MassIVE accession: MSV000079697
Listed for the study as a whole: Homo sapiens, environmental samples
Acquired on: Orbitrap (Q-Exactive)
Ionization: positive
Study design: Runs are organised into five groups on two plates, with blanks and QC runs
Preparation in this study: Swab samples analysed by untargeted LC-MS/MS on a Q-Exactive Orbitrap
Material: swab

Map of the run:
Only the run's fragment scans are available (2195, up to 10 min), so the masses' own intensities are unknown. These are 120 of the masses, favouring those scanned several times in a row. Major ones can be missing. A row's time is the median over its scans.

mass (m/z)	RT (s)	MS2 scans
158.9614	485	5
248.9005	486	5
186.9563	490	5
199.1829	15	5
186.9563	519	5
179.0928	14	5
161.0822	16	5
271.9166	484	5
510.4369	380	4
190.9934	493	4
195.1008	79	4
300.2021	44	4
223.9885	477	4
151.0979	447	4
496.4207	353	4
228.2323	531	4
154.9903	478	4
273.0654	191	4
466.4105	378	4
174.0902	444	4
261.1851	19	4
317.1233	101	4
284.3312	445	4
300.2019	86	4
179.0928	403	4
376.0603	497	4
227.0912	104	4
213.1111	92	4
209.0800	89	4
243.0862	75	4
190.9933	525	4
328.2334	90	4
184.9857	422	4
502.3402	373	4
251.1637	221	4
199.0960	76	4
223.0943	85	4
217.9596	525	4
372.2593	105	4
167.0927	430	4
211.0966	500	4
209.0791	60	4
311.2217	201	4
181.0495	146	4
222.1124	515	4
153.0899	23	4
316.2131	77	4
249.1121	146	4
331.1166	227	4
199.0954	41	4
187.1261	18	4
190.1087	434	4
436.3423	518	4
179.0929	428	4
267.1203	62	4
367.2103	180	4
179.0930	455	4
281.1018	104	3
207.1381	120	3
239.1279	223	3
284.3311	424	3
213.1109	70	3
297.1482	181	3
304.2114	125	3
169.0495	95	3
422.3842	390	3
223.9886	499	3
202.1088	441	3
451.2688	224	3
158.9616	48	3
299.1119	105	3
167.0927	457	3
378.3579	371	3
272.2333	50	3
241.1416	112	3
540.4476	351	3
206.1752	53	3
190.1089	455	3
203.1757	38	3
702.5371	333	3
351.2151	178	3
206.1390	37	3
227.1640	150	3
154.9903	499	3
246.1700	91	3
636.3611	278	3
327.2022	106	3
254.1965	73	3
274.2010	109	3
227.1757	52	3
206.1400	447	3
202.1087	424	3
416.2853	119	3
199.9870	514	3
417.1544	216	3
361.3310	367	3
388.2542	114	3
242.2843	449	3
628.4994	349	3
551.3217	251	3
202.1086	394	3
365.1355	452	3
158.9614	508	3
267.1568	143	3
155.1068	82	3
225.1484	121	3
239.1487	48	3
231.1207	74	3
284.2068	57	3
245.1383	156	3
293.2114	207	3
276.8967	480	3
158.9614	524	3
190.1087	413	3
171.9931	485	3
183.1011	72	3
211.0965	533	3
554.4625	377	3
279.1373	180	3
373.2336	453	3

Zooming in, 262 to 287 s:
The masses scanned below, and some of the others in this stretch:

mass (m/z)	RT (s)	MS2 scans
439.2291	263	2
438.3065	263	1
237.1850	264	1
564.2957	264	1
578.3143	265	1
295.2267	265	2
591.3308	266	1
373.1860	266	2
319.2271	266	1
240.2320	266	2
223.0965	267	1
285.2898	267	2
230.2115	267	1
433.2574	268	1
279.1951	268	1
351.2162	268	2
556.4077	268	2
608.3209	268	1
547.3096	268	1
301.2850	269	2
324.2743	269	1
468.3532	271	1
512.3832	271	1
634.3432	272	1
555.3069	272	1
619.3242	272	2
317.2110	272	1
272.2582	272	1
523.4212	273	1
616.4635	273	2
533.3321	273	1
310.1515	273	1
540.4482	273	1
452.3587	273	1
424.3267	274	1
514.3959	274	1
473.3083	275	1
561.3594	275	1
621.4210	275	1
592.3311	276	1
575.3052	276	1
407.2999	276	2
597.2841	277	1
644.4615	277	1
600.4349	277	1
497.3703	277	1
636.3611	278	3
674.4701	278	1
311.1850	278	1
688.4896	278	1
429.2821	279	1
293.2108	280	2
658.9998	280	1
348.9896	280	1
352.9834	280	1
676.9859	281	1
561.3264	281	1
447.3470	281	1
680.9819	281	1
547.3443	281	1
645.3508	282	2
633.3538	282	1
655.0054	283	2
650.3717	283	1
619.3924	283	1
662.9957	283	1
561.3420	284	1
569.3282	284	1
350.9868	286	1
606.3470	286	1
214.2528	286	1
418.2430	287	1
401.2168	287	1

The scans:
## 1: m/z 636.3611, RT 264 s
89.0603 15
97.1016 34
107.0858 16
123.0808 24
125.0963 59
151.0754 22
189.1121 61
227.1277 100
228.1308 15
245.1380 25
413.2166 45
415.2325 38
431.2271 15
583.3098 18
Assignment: Ion formula probably C30H54NO13+.
Peak assignments:
- 89.0603 = C4H9O2+
- 97.1016 = C7H13+
- 107.0858 = C8H11+
- 123.0808 = C8H11O+
- 125.0963 = C8H13O+
- 151.0754 = C9H11O2+
- 189.1121 = C9H17O4+
- 227.1277 = C12H19O4+
- 245.1380 = C12H21O5+
- 413.2166 = C21H33O8+
- 415.2325 = C21H35O8+
- 431.2271 = C21H35O9+
- 583.3098 = C30H47O11+ (2 H2O + NH3 lost)

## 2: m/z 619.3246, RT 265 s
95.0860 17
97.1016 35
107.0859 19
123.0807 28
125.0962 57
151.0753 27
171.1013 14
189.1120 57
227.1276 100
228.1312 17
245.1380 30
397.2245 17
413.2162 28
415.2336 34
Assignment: By mass alone: 125.0962 C8H13O+, 123.0807 C8H11O+, 107.0859 C8H11+, 97.1016 C7H13+, 95.0860 C7H11+.

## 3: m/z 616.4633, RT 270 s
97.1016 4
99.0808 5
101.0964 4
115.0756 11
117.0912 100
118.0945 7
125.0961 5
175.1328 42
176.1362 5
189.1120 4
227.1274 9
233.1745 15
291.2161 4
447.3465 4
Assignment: [M+NH4]+ of C30H62O11: PPG (10), CC(O)COC(C)COC(C)COC(C)COC(C)COC(C)COC(C)COC(C)COC(C)COC(C)CO, or an isomer much like it. Estimated probability 0.92. Likely class: Organooxygen compounds.
Peak assignments:
- 99.0808 = C6H11O+
- 115.0756 = C6H11O2+
- 117.0912 = C6H13O2+
- 125.0961 = C8H13O+
- 175.1328 = C9H19O3+
- 189.1120 = C9H17O4+
- 227.1274 = C12H19O4+
- 233.1745 = C12H25O4+
Possible structures for C30H62O11 [M+NH4]+ (probability):
- 47% PPG (10), CC(O)COC(C)COC(C)COC(C)COC(C)COC(C)COC(C)COC(C)COC(C)COC(C)CO
- 10% CC(O)COC(C)COC(C)COC(C)COC(C)COCC(C)OCC(C)OCC(C)OCC(C)OCC(C)O
- 43% something else

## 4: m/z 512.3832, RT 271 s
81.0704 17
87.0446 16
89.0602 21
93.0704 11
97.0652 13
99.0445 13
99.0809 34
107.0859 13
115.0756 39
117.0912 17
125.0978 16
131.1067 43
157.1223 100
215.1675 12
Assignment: By mass alone: 131.1067 C7H15O2+, 117.0912 C6H13O2+, 115.0756 C6H11O2+, 107.0859 C8H11+, 99.0809 C6H11O+, 99.0445 C5H7O2+, 97.0652 C6H9O+, 93.0704 C7H9+, 89.0602 C4H9O2+, 87.0446 C4H7O2+, 81.0704 C6H9+. Possible markers: 89.0602 (polyethylene glycol unit).

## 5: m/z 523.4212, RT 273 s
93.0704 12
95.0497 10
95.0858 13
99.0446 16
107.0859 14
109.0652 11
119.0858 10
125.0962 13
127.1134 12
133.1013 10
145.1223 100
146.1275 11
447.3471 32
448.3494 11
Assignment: By mass alone: 145.1223 C8H17O2+, 133.1013 C10H13+, 125.0962 C8H13O+, 119.0858 C9H11+, 109.0652 C7H9O+, 107.0859 C8H11+, 99.0446 C5H7O2+, 95.0858 C7H11+, 95.0497 C6H7O+, 93.0704 C7H9+.

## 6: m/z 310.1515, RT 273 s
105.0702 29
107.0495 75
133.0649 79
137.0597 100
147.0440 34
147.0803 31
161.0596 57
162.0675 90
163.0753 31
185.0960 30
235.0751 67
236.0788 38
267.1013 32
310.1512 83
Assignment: Ion formula probably C20H21O3+. The selected precursor is its M+1 isotope peak. Estimated probability 0.89.

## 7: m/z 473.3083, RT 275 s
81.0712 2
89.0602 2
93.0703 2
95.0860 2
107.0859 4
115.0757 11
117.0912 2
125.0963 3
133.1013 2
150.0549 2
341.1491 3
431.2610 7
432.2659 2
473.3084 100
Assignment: Mass differences fit C3H6 to 431.2610. By mass alone: 133.1013 C10H13+, 125.0963 C8H13O+, 117.0912 C6H13O2+, 115.0757 C6H11O2+, 107.0859 C8H11+, 95.0860 C7H11+, 93.0703 C7H9+, 89.0602 C4H9O2+. Possible markers: 89.0602 (polyethylene glycol unit).

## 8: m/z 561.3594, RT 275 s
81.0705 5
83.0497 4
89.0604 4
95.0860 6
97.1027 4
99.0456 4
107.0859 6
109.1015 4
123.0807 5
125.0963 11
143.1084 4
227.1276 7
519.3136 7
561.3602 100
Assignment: Mass differences fit C3H6 to 519.3136. By mass alone: 125.0963 C8H13O+, 123.0807 C8H11O+, 109.1015 C8H13+, 107.0859 C8H11+, 95.0860 C7H11+, 89.0604 C4H9O2+, 83.0497 C5H7O+, 81.0705 C6H9+. Possible markers: 89.0604 (polyethylene glycol unit).

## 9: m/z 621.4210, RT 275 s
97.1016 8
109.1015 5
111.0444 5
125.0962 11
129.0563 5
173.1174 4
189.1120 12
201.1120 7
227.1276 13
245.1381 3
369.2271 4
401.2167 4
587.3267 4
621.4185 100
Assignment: Appears at about the same time as scan 3, and the two masses fit one molecule, C30H62O11, as [M+NH4]+ there and [M+Na]+ here. [M+Na]+ of C30H62O11; probably PPG (10), CC(O)COC(C)COC(C)COC(C)COC(C)COC(C)COC(C)COC(C)COC(C)COC(C)CO or a near isomer. This ion alone may not settle the call. Estimated probability 0.78.
Peak assignments:
- 97.1016 = C7H13+
- 109.1015 = C8H13+
- 111.0444 = C6H7O2+
- 125.0962 = C8H13O+
- 173.1174 = C9H17O3+
- 189.1120 = C9H17O4+
- 201.1120 = C10H17O4+
- 227.1276 = C12H19O4+
- 245.1381 = C12H21O5+
- 621.4185 = C30H62NaO11+ precursor

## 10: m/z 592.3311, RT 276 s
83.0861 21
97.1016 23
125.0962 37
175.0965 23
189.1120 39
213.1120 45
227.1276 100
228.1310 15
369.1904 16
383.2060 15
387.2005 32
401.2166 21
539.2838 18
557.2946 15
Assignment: Ion formula probably C28H50NO12+.
Peak assignments:
- 83.0861 = C6H11+
- 97.1016 = C7H13+
- 125.0962 = C8H13O+
- 175.0965 = C8H15O4+
- 189.1120 = C9H17O4+
- 213.1120 = C11H17O4+
- 227.1276 = C12H19O4+
- 369.1904 = C19H29O7+
- 383.2060 = C20H31O7+
- 387.2005 = C19H31O8+
- 401.2166 = C20H33O8+
- 539.2838 = C28H43O10+ (2 H2O + NH3 lost)
- 557.2946 = C28H45O11+ (H2O + NH3 lost)

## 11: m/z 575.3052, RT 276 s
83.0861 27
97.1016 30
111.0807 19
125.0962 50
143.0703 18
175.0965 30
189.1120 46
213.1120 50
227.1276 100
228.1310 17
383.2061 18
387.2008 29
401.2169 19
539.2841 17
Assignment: Ion formula probably C28H47O12+.
Peak assignments:
- 83.0861 = C6H11+
- 97.1016 = C7H13+
- 111.0807 = C7H11O+
- 125.0962 = C8H13O+
- 143.0703 = C7H11O3+
- 175.0965 = C8H15O4+
- 189.1120 = C9H17O4+
- 213.1120 = C11H17O4+
- 227.1276 = C12H19O4+
- 383.2061 = C20H31O7+
- 387.2008 = C19H31O8+
- 401.2169 = C20H33O8+
- 539.2841 = C28H43O10+ (2 H2O lost)

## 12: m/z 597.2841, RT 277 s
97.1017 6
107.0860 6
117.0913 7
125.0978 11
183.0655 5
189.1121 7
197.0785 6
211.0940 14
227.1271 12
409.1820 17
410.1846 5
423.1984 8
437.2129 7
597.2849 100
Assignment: By mass alone: 117.0913 C6H13O2+, 107.0860 C8H11+, 97.1017 C7H13+.

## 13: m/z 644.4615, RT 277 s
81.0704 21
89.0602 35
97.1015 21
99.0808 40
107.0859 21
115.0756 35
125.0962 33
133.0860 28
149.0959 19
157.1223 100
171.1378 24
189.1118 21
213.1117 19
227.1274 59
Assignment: By mass alone: 133.0860 C6H13O3+, 125.0962 C8H13O+, 115.0756 C6H11O2+, 107.0859 C8H11+, 99.0808 C6H11O+, 97.1015 C7H13+, 89.0602 C4H9O2+, 81.0704 C6H9+. Possible markers: 133.0860 (polyethylene glycol unit), 89.0602 (polyethylene glycol unit).

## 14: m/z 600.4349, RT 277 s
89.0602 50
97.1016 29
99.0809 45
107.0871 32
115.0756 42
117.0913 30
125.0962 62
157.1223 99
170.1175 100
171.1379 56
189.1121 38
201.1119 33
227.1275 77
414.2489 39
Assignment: By mass alone: 157.1223 C9H17O2+, 125.0962 C8H13O+, 117.0913 C6H13O2+, 115.0756 C6H11O2+, 99.0809 C6H11O+, 97.1016 C7H13+, 89.0602 C4H9O2+. Possible markers: 89.0602 (polyethylene glycol unit).

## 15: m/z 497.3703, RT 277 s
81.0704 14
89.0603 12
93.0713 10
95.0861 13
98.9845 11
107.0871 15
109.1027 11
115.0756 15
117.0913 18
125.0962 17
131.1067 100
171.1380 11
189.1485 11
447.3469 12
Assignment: By mass alone: 171.1380 C10H19O2+, 131.1067 C7H15O2+, 125.0962 C8H13O+, 117.0913 C6H13O2+, 115.0756 C6H11O2+, 95.0861 C7H11+, 89.0603 C4H9O2+, 81.0704 C6H9+.

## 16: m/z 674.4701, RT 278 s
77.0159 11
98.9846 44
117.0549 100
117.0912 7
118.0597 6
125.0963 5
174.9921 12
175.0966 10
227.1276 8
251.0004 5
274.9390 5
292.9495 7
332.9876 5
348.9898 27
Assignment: Ion formula probably C32H68NO13+. This scan alone may not settle the call. Estimated probability 0.56.
Peak assignments:
- 117.0549 = C5H9O3+
- 117.0912 = C6H13O2+
- 125.0963 = C8H13O+
- 175.0966 = C8H15O4+
- 227.1276 = C12H19O4+

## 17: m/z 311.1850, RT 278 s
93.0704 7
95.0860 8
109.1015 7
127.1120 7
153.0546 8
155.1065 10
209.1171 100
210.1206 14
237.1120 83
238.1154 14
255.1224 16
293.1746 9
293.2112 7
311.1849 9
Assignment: Likely formula C17H26O5 ([M+H]+, ion C17H27O5+). Estimated probability 0.89.
Peak assignments:
- 93.0704 = C7H9+
- 95.0860 = C7H11+
- 109.1015 = C8H13+
- 127.1120 = C8H15O+
- 153.0546 = C8H9O3+
- 155.1065 = C9H15O2+
- 209.1171 = C12H17O3+
- 237.1120 = C13H17O4+ (C4H10O lost)
- 255.1224 = C13H19O5+ (C4H8 lost)
- 293.1746 = C17H25O4+ (H2O lost)
- 311.1849 = C17H27O5+ precursor

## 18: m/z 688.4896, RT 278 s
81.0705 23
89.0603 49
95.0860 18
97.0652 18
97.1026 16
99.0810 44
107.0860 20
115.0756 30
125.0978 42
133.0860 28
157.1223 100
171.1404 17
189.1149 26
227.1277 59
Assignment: By mass alone: 157.1223 C9H17O2+, 133.0860 C6H13O3+, 115.0756 C6H11O2+, 107.0860 C8H11+, 99.0810 C6H11O+, 97.0652 C6H9O+, 95.0860 C7H11+, 89.0603 C4H9O2+, 81.0705 C6H9+. Possible markers: 133.0860 (polyethylene glycol unit), 89.0603 (polyethylene glycol unit).

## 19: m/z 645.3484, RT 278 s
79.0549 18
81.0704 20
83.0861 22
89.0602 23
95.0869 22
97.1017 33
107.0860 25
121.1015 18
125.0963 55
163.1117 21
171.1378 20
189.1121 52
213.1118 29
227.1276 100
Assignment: Candidate ion formulas, none certain: C32H53O13+, score 0.54. The first would be C32H52O13 as [M+H]+. If C32H53O13+: fragments: 227.1276 C12H19O4+, 213.1118 C11H17O4+, 189.1121 C9H17O4+, 171.1378 C10H19O2+, 163.1117 C11H15O+, 125.0963 C8H13O+, 121.1015 C9H13+, 107.0860 C8H11+, 97.1017 C7H13+, 89.0602 C4H9O2+, 83.0861 C6H11+, 81.0704 C6H9+, 79.0549 C6H7+.

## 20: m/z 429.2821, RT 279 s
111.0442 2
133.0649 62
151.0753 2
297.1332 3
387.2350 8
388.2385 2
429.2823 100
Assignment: Likely formula C21H42O7 ([M+Na]+, ion C21H42NaO7+). This ion alone may not settle the call. Estimated probability 0.75.
Peak assignments:
- 133.0649 = C9H9O+
- 387.2350 = C18H36NaO7+ (C3H6 lost)
- 429.2823 = C21H42NaO7+ precursor

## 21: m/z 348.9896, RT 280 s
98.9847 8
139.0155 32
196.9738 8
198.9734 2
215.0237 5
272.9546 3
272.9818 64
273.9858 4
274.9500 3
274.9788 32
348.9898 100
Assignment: [M+Na]+ of C9H18Cl3O4P; probably Tris(1-chloro-2-propyl)phosphate, CC(CCl)OP(=O)(OC(C)CCl)OC(C)CCl or a near isomer.

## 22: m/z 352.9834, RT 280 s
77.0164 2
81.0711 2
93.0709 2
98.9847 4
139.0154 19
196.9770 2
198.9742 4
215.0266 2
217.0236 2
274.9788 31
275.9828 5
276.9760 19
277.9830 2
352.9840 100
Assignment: Reads as inorganic or metal-containing ion. Estimated probability 0.80.

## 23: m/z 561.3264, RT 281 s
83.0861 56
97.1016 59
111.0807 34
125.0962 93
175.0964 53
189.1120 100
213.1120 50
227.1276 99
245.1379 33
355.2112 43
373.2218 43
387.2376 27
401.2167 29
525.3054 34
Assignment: Ion formula probably C28H49O11+.
Peak assignments:
- 83.0861 = C6H11+
- 97.1016 = C7H13+
- 111.0807 = C7H11O+
- 125.0962 = C8H13O+
- 175.0964 = C8H15O4+
- 189.1120 = C9H17O4+
- 213.1120 = C11H17O4+
- 227.1276 = C12H19O4+
- 245.1379 = C12H21O5+
- 355.2112 = C19H31O6+
- 373.2218 = C19H33O7+
- 387.2376 = C20H35O7+
- 401.2167 = C20H33O8+
- 525.3054 = C28H45O9+ (2 H2O lost)

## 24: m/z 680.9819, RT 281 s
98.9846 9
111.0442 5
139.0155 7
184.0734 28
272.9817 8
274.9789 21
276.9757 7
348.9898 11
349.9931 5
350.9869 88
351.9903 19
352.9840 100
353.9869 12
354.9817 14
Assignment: Reads as inorganic or metal-containing ion. Estimated probability 0.80.

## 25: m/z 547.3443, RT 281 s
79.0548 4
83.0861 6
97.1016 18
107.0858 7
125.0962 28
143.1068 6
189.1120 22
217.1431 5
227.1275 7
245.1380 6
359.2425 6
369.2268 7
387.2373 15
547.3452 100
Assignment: Likely formula C28H50O10 ([M+H]+, ion C28H51O10+). Estimated probability 0.85.
Peak assignments:
- 79.0548 = C6H7+
- 83.0861 = C6H11+
- 97.1016 = C7H13+
- 107.0858 = C8H11+
- 125.0962 = C8H13O+
- 143.1068 = C8H15O2+
- 189.1120 = C9H17O4+
- 217.1431 = C11H21O4+
- 227.1275 = C12H19O4+
- 245.1380 = C12H21O5+
- 359.2425 = C19H35O6+
- 369.2268 = C20H33O6+
- 387.2373 = C20H35O7+
- 547.3452 = C28H51O10+ precursor

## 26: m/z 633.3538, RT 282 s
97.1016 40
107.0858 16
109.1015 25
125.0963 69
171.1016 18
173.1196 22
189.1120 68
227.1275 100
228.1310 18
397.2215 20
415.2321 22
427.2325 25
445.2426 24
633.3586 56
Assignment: By mass alone: 125.0963 C8H13O+, 109.1015 C8H13+, 107.0858 C8H11+, 97.1016 C7H13+.

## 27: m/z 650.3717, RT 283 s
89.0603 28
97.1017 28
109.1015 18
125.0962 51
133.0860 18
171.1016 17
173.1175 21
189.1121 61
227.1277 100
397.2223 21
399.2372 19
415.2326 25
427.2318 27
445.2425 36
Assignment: Ion formula probably C31H56NO13+.
Peak assignments:
- 89.0603 = C4H9O2+
- 97.1017 = C7H13+
- 109.1015 = C8H13+
- 125.0962 = C8H13O+
- 133.0860 = C6H13O3+
- 171.1016 = C9H15O3+
- 173.1175 = C9H17O3+
- 189.1121 = C9H17O4+
- 227.1277 = C12H19O4+
- 397.2223 = C21H33O7+
- 399.2372 = C21H35O7+
- 415.2326 = C21H35O8+
- 427.2318 = C22H35O8+
- 445.2425 = C22H37O9+

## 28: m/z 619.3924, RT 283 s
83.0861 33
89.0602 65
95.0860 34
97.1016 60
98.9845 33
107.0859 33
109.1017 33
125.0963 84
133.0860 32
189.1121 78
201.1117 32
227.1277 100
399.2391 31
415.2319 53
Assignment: By mass alone: 133.0860 C6H13O3+, 125.0963 C8H13O+, 109.1017 C8H13+, 107.0859 C8H11+, 97.1016 C7H13+, 95.0860 C7H11+, 89.0602 C4H9O2+, 83.0861 C6H11+. Possible markers: 133.0860 (polyethylene glycol unit), 89.0602 (polyethylene glycol unit).

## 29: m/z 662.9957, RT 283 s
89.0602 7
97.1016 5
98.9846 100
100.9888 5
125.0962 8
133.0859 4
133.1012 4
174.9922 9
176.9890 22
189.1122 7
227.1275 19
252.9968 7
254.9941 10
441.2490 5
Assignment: By mass alone: 125.0962 C8H13O+, 89.0602 C4H9O2+.

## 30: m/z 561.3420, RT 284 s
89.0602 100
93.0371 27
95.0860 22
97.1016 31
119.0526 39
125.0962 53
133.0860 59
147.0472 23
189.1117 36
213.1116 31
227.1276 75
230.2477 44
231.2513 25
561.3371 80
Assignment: By mass alone: 133.0860 C6H13O3+, 125.0962 C8H13O+, 97.1016 C7H13+, 95.0860 C7H11+, 89.0602 C4H9O2+. Possible markers: 133.0860 (polyethylene glycol unit), 89.0602 (polyethylene glycol unit).

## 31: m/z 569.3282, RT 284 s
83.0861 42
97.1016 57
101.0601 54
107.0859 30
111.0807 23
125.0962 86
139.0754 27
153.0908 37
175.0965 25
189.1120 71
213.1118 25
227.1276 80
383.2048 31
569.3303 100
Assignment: Appears at about the same time as scan 25, and the two masses fit one molecule, C28H50O10, as [M+H]+ there and [M+Na]+ here. The ion is then C28H50NaO10+.
Peak assignments:
- 83.0861 = C6H11+
- 97.1016 = C7H13+
- 101.0601 = C5H9O2+
- 107.0859 = C8H11+
- 111.0807 = C7H11O+
- 125.0962 = C8H13O+
- 139.0754 = C8H11O2+
- 153.0908 = C9H13O2+
- 175.0965 = C8H15O4+
- 189.1120 = C9H17O4+
- 213.1118 = C11H17O4+
- 227.1276 = C12H19O4+
- 383.2048 = C18H32NaO7+
- 569.3303 = C28H50NaO10+ precursor

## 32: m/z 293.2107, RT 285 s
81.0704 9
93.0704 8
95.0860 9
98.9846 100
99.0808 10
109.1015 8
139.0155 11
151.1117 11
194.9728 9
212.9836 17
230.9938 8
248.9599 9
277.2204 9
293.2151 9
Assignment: Ion formula C18H29O3+; adduct and structure open. This scan alone may not settle the call. Much of the strong signal is not assigned to this ion.

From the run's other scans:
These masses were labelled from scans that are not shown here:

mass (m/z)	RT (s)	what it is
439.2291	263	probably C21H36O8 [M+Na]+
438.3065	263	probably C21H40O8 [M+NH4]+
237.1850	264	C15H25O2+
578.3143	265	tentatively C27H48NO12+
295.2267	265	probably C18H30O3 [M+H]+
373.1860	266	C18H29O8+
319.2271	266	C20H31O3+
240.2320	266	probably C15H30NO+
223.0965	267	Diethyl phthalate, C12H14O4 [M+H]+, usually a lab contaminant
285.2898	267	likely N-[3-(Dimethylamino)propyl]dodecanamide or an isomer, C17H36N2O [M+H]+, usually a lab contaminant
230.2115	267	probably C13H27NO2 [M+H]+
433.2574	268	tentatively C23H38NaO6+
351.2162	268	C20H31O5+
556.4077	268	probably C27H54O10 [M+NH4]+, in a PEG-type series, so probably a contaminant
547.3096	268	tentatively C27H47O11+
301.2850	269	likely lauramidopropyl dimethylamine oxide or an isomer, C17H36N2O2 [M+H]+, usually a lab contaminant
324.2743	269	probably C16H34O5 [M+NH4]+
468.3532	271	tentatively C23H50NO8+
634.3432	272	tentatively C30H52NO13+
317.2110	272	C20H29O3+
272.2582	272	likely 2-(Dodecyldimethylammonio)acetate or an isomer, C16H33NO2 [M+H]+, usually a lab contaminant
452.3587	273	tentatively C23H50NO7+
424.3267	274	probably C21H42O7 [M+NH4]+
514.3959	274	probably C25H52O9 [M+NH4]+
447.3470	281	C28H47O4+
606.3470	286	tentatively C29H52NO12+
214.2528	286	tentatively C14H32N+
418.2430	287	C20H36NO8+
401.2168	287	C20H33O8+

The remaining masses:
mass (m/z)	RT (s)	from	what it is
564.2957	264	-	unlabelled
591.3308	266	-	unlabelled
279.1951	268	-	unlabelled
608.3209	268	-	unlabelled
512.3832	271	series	probably a PEG-type polymer or detergent, in a series 44.026 Da apart in neutral mass
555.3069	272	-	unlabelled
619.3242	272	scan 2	unlabelled
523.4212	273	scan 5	unlabelled
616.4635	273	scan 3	PPG (10) or an isomer, C30H62O11 [M+NH4]+, usually a lab contaminant
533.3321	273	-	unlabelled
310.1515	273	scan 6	perhaps an isotope peak of C20H21O3+
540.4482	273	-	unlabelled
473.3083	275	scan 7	unlabelled
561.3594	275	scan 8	unlabelled
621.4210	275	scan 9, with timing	probably [M+Na]+ of the molecule that gives 616.4635 (PPG (10) or an isomer), usually a lab contaminant
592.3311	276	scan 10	tentatively C28H50NO12+
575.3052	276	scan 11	tentatively C28H47O12+
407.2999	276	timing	probably [M+H]+ of the molecule that gives 429.2821 (C21H42O7)
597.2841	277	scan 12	unlabelled
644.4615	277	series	probably a PEG-type polymer or detergent, in a series 44.026 Da apart in neutral mass
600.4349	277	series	probably a PEG-type polymer or detergent, in a series 44.026 Da apart in neutral mass
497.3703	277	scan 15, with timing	probably [M+H]+ of the molecule that gives 514.3959 (C25H52O9)
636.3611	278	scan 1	tentatively C30H54NO13+
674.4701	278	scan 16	tentatively C32H68NO13+
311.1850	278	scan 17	probably C17H26O5 [M+H]+
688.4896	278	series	probably a PEG-type polymer or detergent, in a series 44.026 Da apart in neutral mass
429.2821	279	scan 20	probably C21H42O7 [M+Na]+
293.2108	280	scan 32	probably C18H29O3+ (the spectrum may be mixed)
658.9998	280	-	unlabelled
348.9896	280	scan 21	likely Tris(1-chloro-2-propyl)phosphate or an isomer, C9H18Cl3O4P [M+Na]+, usually a lab contaminant
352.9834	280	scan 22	probably an inorganic or metal-containing ion
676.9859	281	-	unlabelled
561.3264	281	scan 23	tentatively C28H49O11+
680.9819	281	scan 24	probably an inorganic or metal-containing ion
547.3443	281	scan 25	probably C28H50O10 [M+H]+
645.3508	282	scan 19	unlabelled
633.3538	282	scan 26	unlabelled
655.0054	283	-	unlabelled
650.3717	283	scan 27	tentatively C31H56NO13+
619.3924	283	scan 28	unlabelled
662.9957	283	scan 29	unlabelled
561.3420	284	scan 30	unlabelled
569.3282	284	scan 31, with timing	probably [M+Na]+ of the molecule that gives 547.3443 (C28H50O10)
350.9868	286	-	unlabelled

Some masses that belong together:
- At 273 s, 2 masses probably come from one molecule, PPG (10) or an isomer (C30H62O11), usually a lab contaminant: 616.4635 [M+NH4]+ and 621.4210 [M+Na]+.
- At 274 s, 2 masses probably come from one molecule, C25H52O9: 514.3959 [M+NH4]+ and 497.3703 [M+H]+.
- At 279 s, 2 masses probably come from one molecule, C21H42O7: 429.2821 [M+Na]+ and 407.2999 [M+H]+.
- At 281 s, 2 masses probably come from one molecule, C28H50O10: 547.3443 [M+H]+ and 569.3282 [M+Na]+.